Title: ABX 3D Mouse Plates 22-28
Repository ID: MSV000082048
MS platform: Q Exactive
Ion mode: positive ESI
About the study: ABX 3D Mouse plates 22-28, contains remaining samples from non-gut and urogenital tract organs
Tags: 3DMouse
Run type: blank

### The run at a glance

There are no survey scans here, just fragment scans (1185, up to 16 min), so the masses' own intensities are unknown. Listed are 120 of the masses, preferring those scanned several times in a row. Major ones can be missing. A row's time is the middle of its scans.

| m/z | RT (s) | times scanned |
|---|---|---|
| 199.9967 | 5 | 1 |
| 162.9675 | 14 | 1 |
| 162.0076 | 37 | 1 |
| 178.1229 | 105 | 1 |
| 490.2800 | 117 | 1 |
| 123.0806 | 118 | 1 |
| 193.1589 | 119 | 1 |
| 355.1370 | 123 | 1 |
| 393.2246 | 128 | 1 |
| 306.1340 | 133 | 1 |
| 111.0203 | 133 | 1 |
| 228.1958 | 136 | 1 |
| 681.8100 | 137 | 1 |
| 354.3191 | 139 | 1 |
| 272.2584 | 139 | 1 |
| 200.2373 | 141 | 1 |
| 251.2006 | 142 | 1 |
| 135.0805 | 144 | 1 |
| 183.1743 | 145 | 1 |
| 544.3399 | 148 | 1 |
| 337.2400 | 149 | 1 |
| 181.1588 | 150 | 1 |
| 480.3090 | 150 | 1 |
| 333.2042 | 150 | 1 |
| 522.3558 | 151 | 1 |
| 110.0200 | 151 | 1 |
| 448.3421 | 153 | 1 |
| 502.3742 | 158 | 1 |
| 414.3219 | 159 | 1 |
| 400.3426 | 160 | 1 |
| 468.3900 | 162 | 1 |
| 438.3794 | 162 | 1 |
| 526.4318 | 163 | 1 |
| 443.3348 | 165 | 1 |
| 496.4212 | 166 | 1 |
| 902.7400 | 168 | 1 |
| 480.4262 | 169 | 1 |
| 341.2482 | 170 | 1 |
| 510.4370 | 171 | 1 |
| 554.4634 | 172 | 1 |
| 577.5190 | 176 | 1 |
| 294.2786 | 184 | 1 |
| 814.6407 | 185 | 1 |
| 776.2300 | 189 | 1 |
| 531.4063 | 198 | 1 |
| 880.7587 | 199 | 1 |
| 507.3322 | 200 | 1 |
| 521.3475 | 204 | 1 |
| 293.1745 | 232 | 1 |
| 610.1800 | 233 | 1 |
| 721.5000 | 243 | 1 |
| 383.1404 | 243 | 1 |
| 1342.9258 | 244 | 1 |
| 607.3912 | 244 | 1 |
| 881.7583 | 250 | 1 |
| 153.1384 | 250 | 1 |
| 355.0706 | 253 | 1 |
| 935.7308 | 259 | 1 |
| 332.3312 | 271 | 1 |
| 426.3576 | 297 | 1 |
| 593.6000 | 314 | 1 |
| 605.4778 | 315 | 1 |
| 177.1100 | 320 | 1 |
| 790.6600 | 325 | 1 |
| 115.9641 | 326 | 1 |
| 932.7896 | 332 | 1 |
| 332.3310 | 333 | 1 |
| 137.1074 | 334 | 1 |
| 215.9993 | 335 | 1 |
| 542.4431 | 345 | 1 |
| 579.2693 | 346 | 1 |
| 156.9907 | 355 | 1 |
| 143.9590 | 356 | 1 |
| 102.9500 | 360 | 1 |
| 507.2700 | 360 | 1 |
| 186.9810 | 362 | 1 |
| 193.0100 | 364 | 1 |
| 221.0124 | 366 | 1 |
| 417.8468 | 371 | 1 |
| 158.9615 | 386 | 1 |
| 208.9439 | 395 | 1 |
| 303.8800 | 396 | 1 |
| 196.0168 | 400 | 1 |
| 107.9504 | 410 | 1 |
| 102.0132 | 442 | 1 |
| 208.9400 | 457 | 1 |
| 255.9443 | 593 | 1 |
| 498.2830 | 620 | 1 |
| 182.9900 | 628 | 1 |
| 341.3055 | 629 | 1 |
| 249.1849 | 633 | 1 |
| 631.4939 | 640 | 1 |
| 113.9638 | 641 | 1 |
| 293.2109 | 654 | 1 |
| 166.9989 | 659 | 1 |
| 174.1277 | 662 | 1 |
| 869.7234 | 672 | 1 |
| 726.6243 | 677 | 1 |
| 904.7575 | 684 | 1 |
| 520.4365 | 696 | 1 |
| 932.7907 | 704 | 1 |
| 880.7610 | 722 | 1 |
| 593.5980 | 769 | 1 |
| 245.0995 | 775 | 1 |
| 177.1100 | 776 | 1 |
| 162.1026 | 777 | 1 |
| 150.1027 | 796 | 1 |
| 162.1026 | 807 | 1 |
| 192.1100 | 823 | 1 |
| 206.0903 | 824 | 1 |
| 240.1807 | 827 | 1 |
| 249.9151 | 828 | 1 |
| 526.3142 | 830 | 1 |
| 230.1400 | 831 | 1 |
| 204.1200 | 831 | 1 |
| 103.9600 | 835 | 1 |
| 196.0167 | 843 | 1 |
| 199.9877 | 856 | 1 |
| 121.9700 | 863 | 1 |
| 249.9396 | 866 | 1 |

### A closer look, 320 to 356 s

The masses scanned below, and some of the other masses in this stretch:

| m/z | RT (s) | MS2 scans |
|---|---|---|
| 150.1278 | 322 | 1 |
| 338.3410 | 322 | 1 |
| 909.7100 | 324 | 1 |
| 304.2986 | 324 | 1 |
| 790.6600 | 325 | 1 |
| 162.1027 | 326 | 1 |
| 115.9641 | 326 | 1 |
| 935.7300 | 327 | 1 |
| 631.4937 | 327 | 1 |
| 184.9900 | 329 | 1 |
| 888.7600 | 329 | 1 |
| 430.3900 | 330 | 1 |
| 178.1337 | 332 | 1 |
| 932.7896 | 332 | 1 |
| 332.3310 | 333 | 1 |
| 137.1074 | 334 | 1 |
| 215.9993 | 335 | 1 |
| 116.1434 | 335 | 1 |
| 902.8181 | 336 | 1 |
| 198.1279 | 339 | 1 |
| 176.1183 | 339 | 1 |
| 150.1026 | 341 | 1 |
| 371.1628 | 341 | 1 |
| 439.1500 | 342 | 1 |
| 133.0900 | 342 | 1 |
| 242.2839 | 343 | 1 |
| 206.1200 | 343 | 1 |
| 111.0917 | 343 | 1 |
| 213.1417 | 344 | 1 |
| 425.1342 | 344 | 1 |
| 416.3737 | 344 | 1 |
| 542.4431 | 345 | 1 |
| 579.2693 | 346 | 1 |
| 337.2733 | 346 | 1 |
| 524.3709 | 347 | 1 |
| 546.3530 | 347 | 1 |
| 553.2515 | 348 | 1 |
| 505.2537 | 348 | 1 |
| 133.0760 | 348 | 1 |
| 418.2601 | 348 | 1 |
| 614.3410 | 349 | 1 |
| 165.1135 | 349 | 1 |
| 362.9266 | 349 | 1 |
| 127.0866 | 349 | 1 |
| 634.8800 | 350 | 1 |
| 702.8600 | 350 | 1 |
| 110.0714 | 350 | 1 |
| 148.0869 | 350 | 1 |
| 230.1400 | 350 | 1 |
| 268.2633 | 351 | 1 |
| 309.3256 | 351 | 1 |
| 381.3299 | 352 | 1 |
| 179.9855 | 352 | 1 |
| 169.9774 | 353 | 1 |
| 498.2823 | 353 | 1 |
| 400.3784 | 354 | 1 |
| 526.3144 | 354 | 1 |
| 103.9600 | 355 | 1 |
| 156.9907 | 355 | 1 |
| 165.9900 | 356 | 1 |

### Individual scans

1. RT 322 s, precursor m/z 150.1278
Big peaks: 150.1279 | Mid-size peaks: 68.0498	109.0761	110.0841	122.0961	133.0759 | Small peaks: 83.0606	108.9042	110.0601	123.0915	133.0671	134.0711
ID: Ion formula C10H16N+; adduct and structure open.

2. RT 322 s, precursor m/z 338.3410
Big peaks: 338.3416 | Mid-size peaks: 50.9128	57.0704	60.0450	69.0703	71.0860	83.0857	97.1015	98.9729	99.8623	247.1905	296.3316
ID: Ion formula C22H44NO+; adduct and structure open.
Assigned peaks: 57.0704: C4H9+; 60.0450: C2H6NO+; 69.0703: C5H9+; 71.0860: C5H11+; 83.0857: C6H11+; 97.1015: C7H13+; 296.3316: C20H42N+ (loss of C2H2O); 338.3416: precursor

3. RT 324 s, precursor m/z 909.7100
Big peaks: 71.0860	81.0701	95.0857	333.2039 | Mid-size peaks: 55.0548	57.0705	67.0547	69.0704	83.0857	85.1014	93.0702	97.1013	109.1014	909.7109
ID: Ion C55H98NaO8+, likely [M+Na]+ of C55H98O8; structure open.
Assigned peaks: 55.0548: C4H7+; 57.0705: C4H9+; 67.0547: C5H7+; 69.0704: C5H9+; 71.0860: C5H11+; 81.0701: C6H9+; 83.0857: C6H11+; 85.1014: C6H13+; 93.0702: C7H9+; 95.0857: C7H11+; 97.1013: C7H13+; 109.1014: C8H13+; 333.2039: C18H30NaO4+; 909.7109: precursor

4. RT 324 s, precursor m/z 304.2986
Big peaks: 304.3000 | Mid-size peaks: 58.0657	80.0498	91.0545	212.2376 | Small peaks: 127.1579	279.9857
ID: [M]+ of C21H38N; a weak lead is Benzododecinium, CCCCCCCCCCCC[N+](C)(C)Cc1ccccc1 or something close to it.
Assigned peaks: 58.0657: C3H8N+; 80.0498: C5H6N+; 91.0545: C7H7+; 212.2376: C14H30N+ (loss of C7H8); 304.3000: precursor

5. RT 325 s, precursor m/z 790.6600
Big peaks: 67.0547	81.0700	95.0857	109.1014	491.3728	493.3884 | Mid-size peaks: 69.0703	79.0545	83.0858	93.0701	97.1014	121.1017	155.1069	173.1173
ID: Ion C48H88NO7+, likely [M+NH4]+ of C48H84O7; structure open.
Assigned peaks: 67.0547: C5H7+; 69.0703: C5H9+; 79.0545: C6H7+; 81.0700: C6H9+; 83.0858: C6H11+; 93.0701: C7H9+; 95.0857: C7H11+; 97.1014: C7H13+; 109.1014: C8H13+; 121.1017: C9H13+; 155.1069: C9H15O2+; 173.1173: C9H17O3+; 491.3728: C30H51O5+; 493.3884: C30H53O5+

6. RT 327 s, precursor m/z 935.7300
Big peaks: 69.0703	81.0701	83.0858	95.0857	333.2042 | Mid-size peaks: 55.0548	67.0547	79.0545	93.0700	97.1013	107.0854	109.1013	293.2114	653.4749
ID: Ion C57H100NaO8+, likely [M+Na]+ of C57H100O8; structure open.
Assigned peaks: 55.0548: C4H7+; 67.0547: C5H7+; 69.0703: C5H9+; 79.0545: C6H7+; 81.0701: C6H9+; 83.0858: C6H11+; 93.0700: C7H9+; 95.0857: C7H11+; 97.1013: C7H13+; 107.0854: C8H11+; 109.1013: C8H13+; 293.2114: C18H29O3+; 333.2042: C18H30NaO4+; 653.4749: C39H66NaO6+

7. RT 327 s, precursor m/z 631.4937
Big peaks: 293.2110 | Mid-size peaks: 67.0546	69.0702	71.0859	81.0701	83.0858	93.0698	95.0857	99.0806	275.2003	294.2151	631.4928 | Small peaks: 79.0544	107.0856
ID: Formula candidates: C39H67O6+ 0.86. The first would be C39H66O6 as [M+H]+. If C39H67O6+: assigned ions: 293.2110 C18H29O3+, 275.2003 C18H27O2+, 99.0806 C6H11O+, 95.0857 C7H11+, 93.0698 C7H9+, 83.0858 C6H11+, 81.0701 C6H9+, 71.0859 C5H11+, 69.0702 C5H9+, 67.0546 C5H7+.

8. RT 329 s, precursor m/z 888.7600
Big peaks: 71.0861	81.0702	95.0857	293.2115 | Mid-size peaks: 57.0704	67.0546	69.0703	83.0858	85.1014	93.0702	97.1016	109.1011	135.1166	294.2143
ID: By mass alone: 135.1166 C10H15+, 109.1011 C8H13+, 97.1016 C7H13+, 95.0857 C7H11+, 93.0702 C7H9+, 85.1014 C6H13+, 83.0858 C6H11+, 81.0702 C6H9+, 71.0861 C5H11+, 69.0703 C5H9+, 67.0546 C5H7+, 57.0704 C4H9+.

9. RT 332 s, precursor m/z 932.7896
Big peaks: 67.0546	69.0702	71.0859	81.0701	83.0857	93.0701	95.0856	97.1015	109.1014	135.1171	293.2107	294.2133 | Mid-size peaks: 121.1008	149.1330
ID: Tentative composition C57H106NO8+.
Assigned peaks: 67.0546: C5H7+; 69.0702: C5H9+; 71.0859: C5H11+; 81.0701: C6H9+; 83.0857: C6H11+; 93.0701: C7H9+; 95.0856: C7H11+; 97.1015: C7H13+; 109.1014: C8H13+; 121.1008: C9H13+; 135.1171: C10H15+; 149.1330: C11H17+; 293.2107: C18H29O3+

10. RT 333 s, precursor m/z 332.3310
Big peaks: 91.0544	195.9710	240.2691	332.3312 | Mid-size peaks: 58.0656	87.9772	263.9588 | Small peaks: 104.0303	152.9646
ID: Benzyl-dimethyl-tetradecylammonium, CCCCCCCCCCCCCC[N+](C)(C)Cc1ccccc1 or a close isomer (C23H42N, [M]+).
Assigned peaks: 58.0656: C3H8N+; 91.0544: C7H7+; 240.2691: C16H34N+ (loss of C7H8); 332.3312: precursor

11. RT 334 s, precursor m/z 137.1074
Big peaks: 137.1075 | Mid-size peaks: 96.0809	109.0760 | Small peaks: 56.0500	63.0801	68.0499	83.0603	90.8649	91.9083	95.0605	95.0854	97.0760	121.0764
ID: Ion formula C8H13N2+; adduct and structure open.
Assigned peaks: 56.0500: C3H6N+ (loss of C5H7N); 68.0499: C4H6N+ (loss of C4H7N); 83.0603: C4H7N2+ (loss of C4H6); 95.0605: C5H7N2+ (loss of C3H6); 95.0854: C7H11+ (loss of CH2N2); 96.0809: C6H10N+ (loss of C2H3N); 97.0760: C5H9N2+ (loss of C3H4); 109.0760: C6H9N2+ (loss of C2H4); 121.0764: C7H9N2+ (loss of CH4); 137.1075: precursor

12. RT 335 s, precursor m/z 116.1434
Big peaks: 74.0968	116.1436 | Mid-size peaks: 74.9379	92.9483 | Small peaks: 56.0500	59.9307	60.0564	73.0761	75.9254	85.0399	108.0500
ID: Ion C7H18N+, likely [M+H]+ of C7H17N; structure open.
Candidates for C7H17N [M+H]+, with the chance of each: N-methyl-N-propan-2-ylpropan-2-amine, CC(C)N(C)C(C)C: 0.08; Butylisopropylamine, CCCCNC(C)C: 0.03; none of these: 0.89
Assigned peaks: 74.0968: C4H12N+ (loss of C3H6); 116.1436: precursor

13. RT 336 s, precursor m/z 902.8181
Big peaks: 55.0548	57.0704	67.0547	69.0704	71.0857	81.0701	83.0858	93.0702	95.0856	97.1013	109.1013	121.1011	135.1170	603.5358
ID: triacylglycerol; TG 54:3; C57H104O6; [M+NH4]+. Sum composition; the individual chains are not resolved.
Assigned peaks: 55.0548: C4H7+; 57.0704: C4H9+; 67.0547: C5H7+; 69.0704: C5H9+; 71.0857: C5H11+; 81.0701: C6H9+; 83.0858: C6H11+; 93.0702: C7H9+; 95.0856: C7H11+; 97.1013: C7H13+; 109.1013: C8H13+; 121.1011: C9H13+; 135.1170: C10H15+; 603.5358: C39H71O4+

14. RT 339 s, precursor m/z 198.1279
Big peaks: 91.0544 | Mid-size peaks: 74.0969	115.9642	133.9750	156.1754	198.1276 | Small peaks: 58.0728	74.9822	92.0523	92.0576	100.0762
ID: Ion formula C14H16N+; adduct and structure open.
Assigned peaks: 91.0544: C7H7+ (loss of C7H9N); 198.1276: precursor

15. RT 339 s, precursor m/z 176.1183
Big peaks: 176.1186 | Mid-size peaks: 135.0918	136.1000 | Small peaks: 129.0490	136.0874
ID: Ion formula C10H14N3+; adduct and structure open.
Assigned peaks: 135.0918: C8H11N2+ (loss of C2H3N); 136.0874: C7H10N3+ (loss of C3H4); 136.1000: C8H12N2+•; 176.1186: precursor

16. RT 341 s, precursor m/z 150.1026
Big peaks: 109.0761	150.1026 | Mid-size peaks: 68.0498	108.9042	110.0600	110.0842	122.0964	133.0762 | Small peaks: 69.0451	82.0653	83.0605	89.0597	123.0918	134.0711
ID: Ion formula C8H12N3+; adduct and structure open.
Assigned peaks: 68.0498: C4H6N+ (loss of C4H6N2); 69.0451: C3H5N2+ (loss of C5H7N); 82.0653: C5H8N+ (loss of C3H4N2); 83.0605: C4H7N2+ (loss of C4H5N); 109.0761: C6H9N2+ (loss of C2H3N); 123.0918: C7H11N2+ (loss of HCN); 133.0762: C8H9N2+ (loss of NH3); 134.0711: C7H8N3+ (loss of CH4); 150.1026: precursor

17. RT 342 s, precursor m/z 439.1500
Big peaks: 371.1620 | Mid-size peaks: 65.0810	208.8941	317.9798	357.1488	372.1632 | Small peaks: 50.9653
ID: Formula candidates: C26H24NaO5+ 0.09.

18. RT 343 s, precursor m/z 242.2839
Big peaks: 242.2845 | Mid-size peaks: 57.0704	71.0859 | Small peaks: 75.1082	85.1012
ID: Ion formula C16H36N+; adduct and structure open.
Assigned peaks: 57.0704: C4H9+ (loss of C12H27N); 71.0859: C5H11+ (loss of C11H25N); 85.1012: C6H13+ (loss of C10H23N); 242.2845: precursor

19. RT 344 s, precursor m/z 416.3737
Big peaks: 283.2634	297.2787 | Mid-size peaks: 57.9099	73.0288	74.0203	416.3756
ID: Ion formula C24H50NO4+; adduct and structure open.
Assigned peaks: 73.0288: C3H5O2+; 283.2634: C18H35O2+ (loss of C6H15NO2); 297.2787: C19H37O2+ (loss of C5H13NO2); 416.3756: precursor

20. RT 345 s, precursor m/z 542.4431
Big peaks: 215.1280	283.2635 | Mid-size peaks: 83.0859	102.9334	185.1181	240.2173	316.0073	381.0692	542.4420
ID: Formula candidates: C31H60NO6+ 0.48. By mass alone: 83.0859 C6H11+.

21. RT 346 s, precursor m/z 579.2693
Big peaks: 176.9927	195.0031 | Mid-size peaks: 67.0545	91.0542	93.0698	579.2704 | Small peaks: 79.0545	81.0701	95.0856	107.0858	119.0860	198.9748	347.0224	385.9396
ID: Likely the lipid LPG 22:6 (C28H45O9P, [M+Na]+).
Assigned peaks: 67.0545: C5H7+; 91.0542: C7H7+; 93.0698: C7H9+; 176.9927: C3H7NaO5P+; 195.0031: C3H9NaO6P+; 579.2704: precursor

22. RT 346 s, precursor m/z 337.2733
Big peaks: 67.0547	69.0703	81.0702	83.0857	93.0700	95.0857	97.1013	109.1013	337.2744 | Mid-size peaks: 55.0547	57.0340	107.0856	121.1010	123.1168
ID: Ion formula C21H37O3+; adduct and structure open.
Assigned peaks: 55.0547: C4H7+; 57.0340: C3H5O+; 67.0547: C5H7+; 69.0703: C5H9+; 81.0702: C6H9+; 83.0857: C6H11+; 93.0700: C7H9+; 95.0857: C7H11+; 97.1013: C7H13+; 107.0856: C8H11+; 109.1013: C8H13+; 121.1010: C9H13+; 123.1168: C9H15+; 337.2744: precursor

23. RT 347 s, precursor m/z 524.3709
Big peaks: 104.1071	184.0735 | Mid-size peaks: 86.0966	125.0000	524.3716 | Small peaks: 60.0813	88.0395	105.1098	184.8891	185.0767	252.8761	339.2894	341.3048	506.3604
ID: Level 3: LPC 18:0 | C26H54NO7P | [M+H]+. Branching and the place of the chain on the backbone are not determined.
Assigned peaks: 60.0813: C3H10N+; 86.0966: C5H12N+; 104.1071: C5H14NO+; 125.0000: C2H6O4P+; 184.0735: C5H15NO4P+; 524.3716: precursor

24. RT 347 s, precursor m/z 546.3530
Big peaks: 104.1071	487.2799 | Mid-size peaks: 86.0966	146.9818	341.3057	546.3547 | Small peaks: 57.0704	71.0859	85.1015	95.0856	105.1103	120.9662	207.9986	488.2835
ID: Comes out with scan 23, and together they fit one molecule, C26H54NO7P, as [M+H]+ there and [M+Na]+ here. So this ion is probably C26H54NNaO7P+.
Assigned peaks: 86.0966: C5H12N+; 104.1071: C5H14NO+; 146.9818: C2H5NaO4P+; 341.3057: C21H41O3+; 487.2799: C23H45NaO7P+ (loss of C3H9N); 546.3547: precursor

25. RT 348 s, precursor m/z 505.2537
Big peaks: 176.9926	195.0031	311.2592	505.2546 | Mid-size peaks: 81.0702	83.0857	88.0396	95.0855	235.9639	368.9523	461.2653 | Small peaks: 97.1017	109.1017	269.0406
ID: Ion C22H43NaO9P+, likely [M+Na]+ of C22H43O9P; structure open.
Assigned peaks: 81.0702: C6H9+; 83.0857: C6H11+; 95.0855: C7H11+; 97.1017: C7H13+; 176.9926: C3H7NaO5P+; 195.0031: C3H9NaO6P+; 311.2592: C19H35O3+ (loss of C3H8NaO6P); 461.2653: C21H43NaO7P+ (loss of CO2); 505.2546: precursor

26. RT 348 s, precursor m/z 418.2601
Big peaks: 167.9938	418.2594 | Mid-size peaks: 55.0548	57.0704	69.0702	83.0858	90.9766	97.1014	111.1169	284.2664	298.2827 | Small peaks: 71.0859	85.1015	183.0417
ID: By mass alone: 111.1169 C8H15+, 97.1014 C7H13+, 83.0858 C6H11+, 69.0702 C5H9+, 57.0704 C4H9+, 55.0548 C4H7+.

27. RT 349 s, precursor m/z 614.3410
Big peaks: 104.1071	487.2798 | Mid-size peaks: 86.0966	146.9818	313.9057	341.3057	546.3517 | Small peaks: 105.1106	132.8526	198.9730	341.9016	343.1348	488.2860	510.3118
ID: By mass alone: 104.1071 C5H14NO+, 86.0966 C5H12N+. Often a marker: 104.1071 (choline); isomers are possible.

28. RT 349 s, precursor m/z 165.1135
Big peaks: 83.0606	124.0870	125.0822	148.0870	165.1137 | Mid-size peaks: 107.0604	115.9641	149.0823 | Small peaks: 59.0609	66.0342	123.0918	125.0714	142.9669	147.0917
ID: Ion formula C8H13N4+; adduct and structure open.
Assigned peaks: 59.0609: C2H7N2+ (loss of C6H6N2); 66.0342: C4H4N+ (loss of C4H9N3); 83.0606: C4H7N2+ (loss of C4H6N2); 107.0604: C6H7N2+ (loss of C2H6N2); 123.0918: C7H11N2+ (loss of CH2N2); 124.0870: C6H10N3+ (loss of C2H3N); 125.0822: C5H9N4+ (loss of C3H4); 148.0870: C8H10N3+ (loss of NH3); 149.0823: C7H9N4+ (loss of CH4); 165.1137: precursor

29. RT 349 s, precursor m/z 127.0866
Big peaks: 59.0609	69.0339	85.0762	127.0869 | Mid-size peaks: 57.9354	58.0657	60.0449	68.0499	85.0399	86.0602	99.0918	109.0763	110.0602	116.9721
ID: Ion formula C6H11N2O+; adduct and structure open.
Assigned peaks: 58.0657: C3H8N+ (loss of C3H3NO); 59.0609: C2H7N2+ (loss of C4H4O); 60.0449: C2H6NO+ (loss of C4H5N); 68.0499: C4H6N+ (loss of C2H5NO); 69.0339: C4H5O+ (loss of C2H6N2); 85.0399: C3H5N2O+ (loss of C3H6); 85.0762: C4H9N2+ (loss of C2H2O); 86.0602: C4H8NO+ (loss of C2H3N); 99.0918: C5H11N2+ (loss of CO); 109.0763: C6H9N2+ (loss of H2O); 110.0602: C6H8NO+ (loss of NH3); 127.0869: precursor

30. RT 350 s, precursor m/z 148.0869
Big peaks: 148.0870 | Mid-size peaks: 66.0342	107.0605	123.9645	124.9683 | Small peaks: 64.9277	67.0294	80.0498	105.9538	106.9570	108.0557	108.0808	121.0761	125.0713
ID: Ion formula C8H10N3+; adduct and structure open. May be an in-source fragment.
Assigned peaks: 66.0342: C4H4N+ (loss of C4H6N2); 67.0294: C3H3N2+ (loss of C5H7N); 80.0498: C5H6N+ (loss of C3H4N2); 107.0605: C6H7N2+ (loss of C2H3N); 108.0557: C5H6N3+ (loss of C3H4); 108.0808: C7H10N+ (loss of CN2); 121.0761: C7H9N2+ (loss of HCN); 148.0870: precursor

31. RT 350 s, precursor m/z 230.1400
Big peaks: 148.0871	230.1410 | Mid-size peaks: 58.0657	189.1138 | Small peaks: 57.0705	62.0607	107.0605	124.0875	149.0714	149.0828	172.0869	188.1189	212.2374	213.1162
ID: Ion formula C12H16N5+; adduct and structure open.
Assigned peaks: 58.0657: C3H8N+ (loss of C9H8N4); 107.0605: C6H7N2+ (loss of C6H9N3); 124.0875: C6H10N3+ (loss of C6H6N2); 148.0871: C8H10N3+ (loss of C4H6N2); 149.0828: C7H9N4+ (loss of C5H7N); 172.0869: C10H10N3+ (loss of C2H6N2); 188.1189: C11H14N3+ (loss of CH2N2); 189.1138: C10H13N4+ (loss of C2H3N); 230.1410: precursor

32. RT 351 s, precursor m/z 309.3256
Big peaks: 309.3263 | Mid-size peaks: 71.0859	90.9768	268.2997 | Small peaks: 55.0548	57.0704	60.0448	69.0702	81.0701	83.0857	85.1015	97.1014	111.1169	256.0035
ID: By mass alone: 111.1169 C8H15+, 97.1014 C7H13+, 85.1015 C6H13+, 83.0857 C6H11+, 81.0701 C6H9+, 71.0859 C5H11+, 69.0702 C5H9+, 60.0448 C2H6NO+, 57.0704 C4H9+, 55.0548 C4H7+.

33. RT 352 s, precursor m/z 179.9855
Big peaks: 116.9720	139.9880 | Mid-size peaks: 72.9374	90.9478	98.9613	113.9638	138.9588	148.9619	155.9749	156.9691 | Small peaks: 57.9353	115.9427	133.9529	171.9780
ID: Reads as iron adduct ion (FeC5H6N3O+).

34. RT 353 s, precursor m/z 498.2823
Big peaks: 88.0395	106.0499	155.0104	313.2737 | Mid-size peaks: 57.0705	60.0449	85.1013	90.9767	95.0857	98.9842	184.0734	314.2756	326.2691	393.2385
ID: Tentatively the lipid LPS 16:0 (C22H44NO9P, [M+H]+).
Assigned peaks: 57.0705: C4H9+; 60.0449: C2H6NO+; 85.1013: C6H13+; 88.0395: C3H6NO2+; 95.0857: C7H11+; 98.9842: H4O4P+; 106.0499: C3H8NO3+; 155.0104: C3H8O5P+; 184.0734: C5H15NO4P+; 313.2737: C19H37O3+ (loss of C3H8NO6P); 326.2691: C19H36NO3+ (loss of C3H9O6P)

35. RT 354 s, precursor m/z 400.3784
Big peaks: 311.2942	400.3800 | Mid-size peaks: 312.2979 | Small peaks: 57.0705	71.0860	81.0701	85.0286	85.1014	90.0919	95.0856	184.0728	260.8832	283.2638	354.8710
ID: [M]+ of C24H50NO3; a weak lead is 2-hydroxyethyl-dimethyl-(2-octadecanoyloxyethyl)azanium, CCCCCCCCCCCCCCCCCC(=O)OCC[N+](C)(C)CCO or something close to it.
Assigned peaks: 85.0286: C4H5O2+; 311.2942: C20H39O2+ (loss of C4H11NO); 400.3800: precursor

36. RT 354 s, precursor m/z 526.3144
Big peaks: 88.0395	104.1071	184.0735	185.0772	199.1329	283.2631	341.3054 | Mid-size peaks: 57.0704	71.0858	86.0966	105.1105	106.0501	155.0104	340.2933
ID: Tentatively the lipid LPS 18:0 (C24H48NO9P, [M+H]+).
Assigned peaks: 57.0704: C4H9+; 71.0858: C5H11+; 86.0966: C5H12N+; 88.0395: C3H6NO2+; 104.1071: C5H14NO+; 106.0501: C3H8NO3+; 155.0104: C3H8O5P+; 184.0735: C5H15NO4P+; 199.1329: C11H19O3+; 283.2631: C18H35O2+; 341.3054: C21H41O3+ (loss of C3H8NO6P)

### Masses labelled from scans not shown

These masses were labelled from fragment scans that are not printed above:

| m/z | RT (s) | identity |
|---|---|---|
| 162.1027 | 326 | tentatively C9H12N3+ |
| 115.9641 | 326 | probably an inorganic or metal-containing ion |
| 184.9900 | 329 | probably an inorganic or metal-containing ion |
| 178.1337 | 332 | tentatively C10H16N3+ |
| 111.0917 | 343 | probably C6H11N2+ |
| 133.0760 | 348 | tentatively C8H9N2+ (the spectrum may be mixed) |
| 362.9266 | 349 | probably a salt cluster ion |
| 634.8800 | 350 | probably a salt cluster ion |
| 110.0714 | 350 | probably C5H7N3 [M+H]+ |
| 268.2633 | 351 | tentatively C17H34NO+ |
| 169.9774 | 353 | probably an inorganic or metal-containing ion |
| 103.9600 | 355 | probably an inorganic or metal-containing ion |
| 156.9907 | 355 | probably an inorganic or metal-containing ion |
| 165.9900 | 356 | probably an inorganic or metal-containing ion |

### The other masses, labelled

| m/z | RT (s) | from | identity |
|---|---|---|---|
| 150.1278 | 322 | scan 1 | probably C10H16N+ |
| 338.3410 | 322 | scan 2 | C22H44NO+ |
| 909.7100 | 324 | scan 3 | probably C55H98O8 [M+Na]+ |
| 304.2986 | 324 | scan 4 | tentatively Benzododecinium or an isomer, C21H38N [M]+, usually a lab contaminant |
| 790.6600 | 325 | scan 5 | probably C48H84O7 [M+NH4]+ |
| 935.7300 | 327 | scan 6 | probably C57H100O8 [M+Na]+ |
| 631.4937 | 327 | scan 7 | no label |
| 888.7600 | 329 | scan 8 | no label |
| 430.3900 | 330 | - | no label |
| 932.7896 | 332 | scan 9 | tentatively C57H106NO8+ |
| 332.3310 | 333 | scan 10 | Benzyl-dimethyl-tetradecylammonium or an isomer, C23H42N [M]+, usually a lab contaminant |
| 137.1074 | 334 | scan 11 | C8H13N2+ |
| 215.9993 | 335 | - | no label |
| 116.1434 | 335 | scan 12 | probably C7H17N [M+H]+ |
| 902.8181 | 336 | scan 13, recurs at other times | TG 54:3, C57H104O6 [M+NH4]+ (perhaps background, or a peak's tail) |
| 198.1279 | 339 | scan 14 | C14H16N+ |
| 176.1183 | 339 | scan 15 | C10H14N3+ |
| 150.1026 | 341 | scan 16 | C8H12N3+ |
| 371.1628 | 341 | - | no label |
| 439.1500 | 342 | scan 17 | no label |
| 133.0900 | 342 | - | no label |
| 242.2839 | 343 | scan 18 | C16H36N+ |
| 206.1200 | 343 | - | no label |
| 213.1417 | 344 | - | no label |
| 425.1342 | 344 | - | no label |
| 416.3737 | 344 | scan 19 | C24H50NO4+ |
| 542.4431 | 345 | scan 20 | no label |
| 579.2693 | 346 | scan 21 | likely LPG 22:6, C28H45O9P [M+Na]+ |
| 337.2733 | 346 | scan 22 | C21H37O3+ |
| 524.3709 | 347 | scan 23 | LPC 18:0, C26H54NO7P [M+H]+ |
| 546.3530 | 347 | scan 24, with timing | probably [M+Na]+ of the molecule that gives 524.3709 (LPC 18:0) |
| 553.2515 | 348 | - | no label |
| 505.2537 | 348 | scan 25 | probably C22H43O9P [M+Na]+ |
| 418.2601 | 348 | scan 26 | no label |
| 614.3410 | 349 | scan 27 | no label |
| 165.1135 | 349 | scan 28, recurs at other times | C8H13N4+ (perhaps background, or a peak's tail) |
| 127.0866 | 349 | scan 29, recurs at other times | C6H11N2O+ (perhaps background, or a peak's tail) |
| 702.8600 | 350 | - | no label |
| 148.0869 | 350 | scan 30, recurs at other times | C8H10N3+ (perhaps background, or a peak's tail) |
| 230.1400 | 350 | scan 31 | C12H16N5+ |
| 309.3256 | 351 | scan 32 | no label |
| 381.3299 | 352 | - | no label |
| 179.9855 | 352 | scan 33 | probably an iron adduct ion |
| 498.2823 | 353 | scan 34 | tentatively LPS 16:0, C22H44NO9P [M+H]+ |
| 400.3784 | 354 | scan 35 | tentatively 2-hydroxyethyl-dimethyl-(2-octadecanoyloxyethyl)azanium or an isomer, C24H50NO3 [M]+, usually a lab contaminant |
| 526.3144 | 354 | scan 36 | tentatively LPS 18:0, C24H48NO9P [M+H]+ |

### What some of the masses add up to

- At 347 s, 2 masses probably come from one molecule, LPC 18:0 (C26H54NO7P): 524.3709 [M+H]+ and 546.3530 [M+Na]+.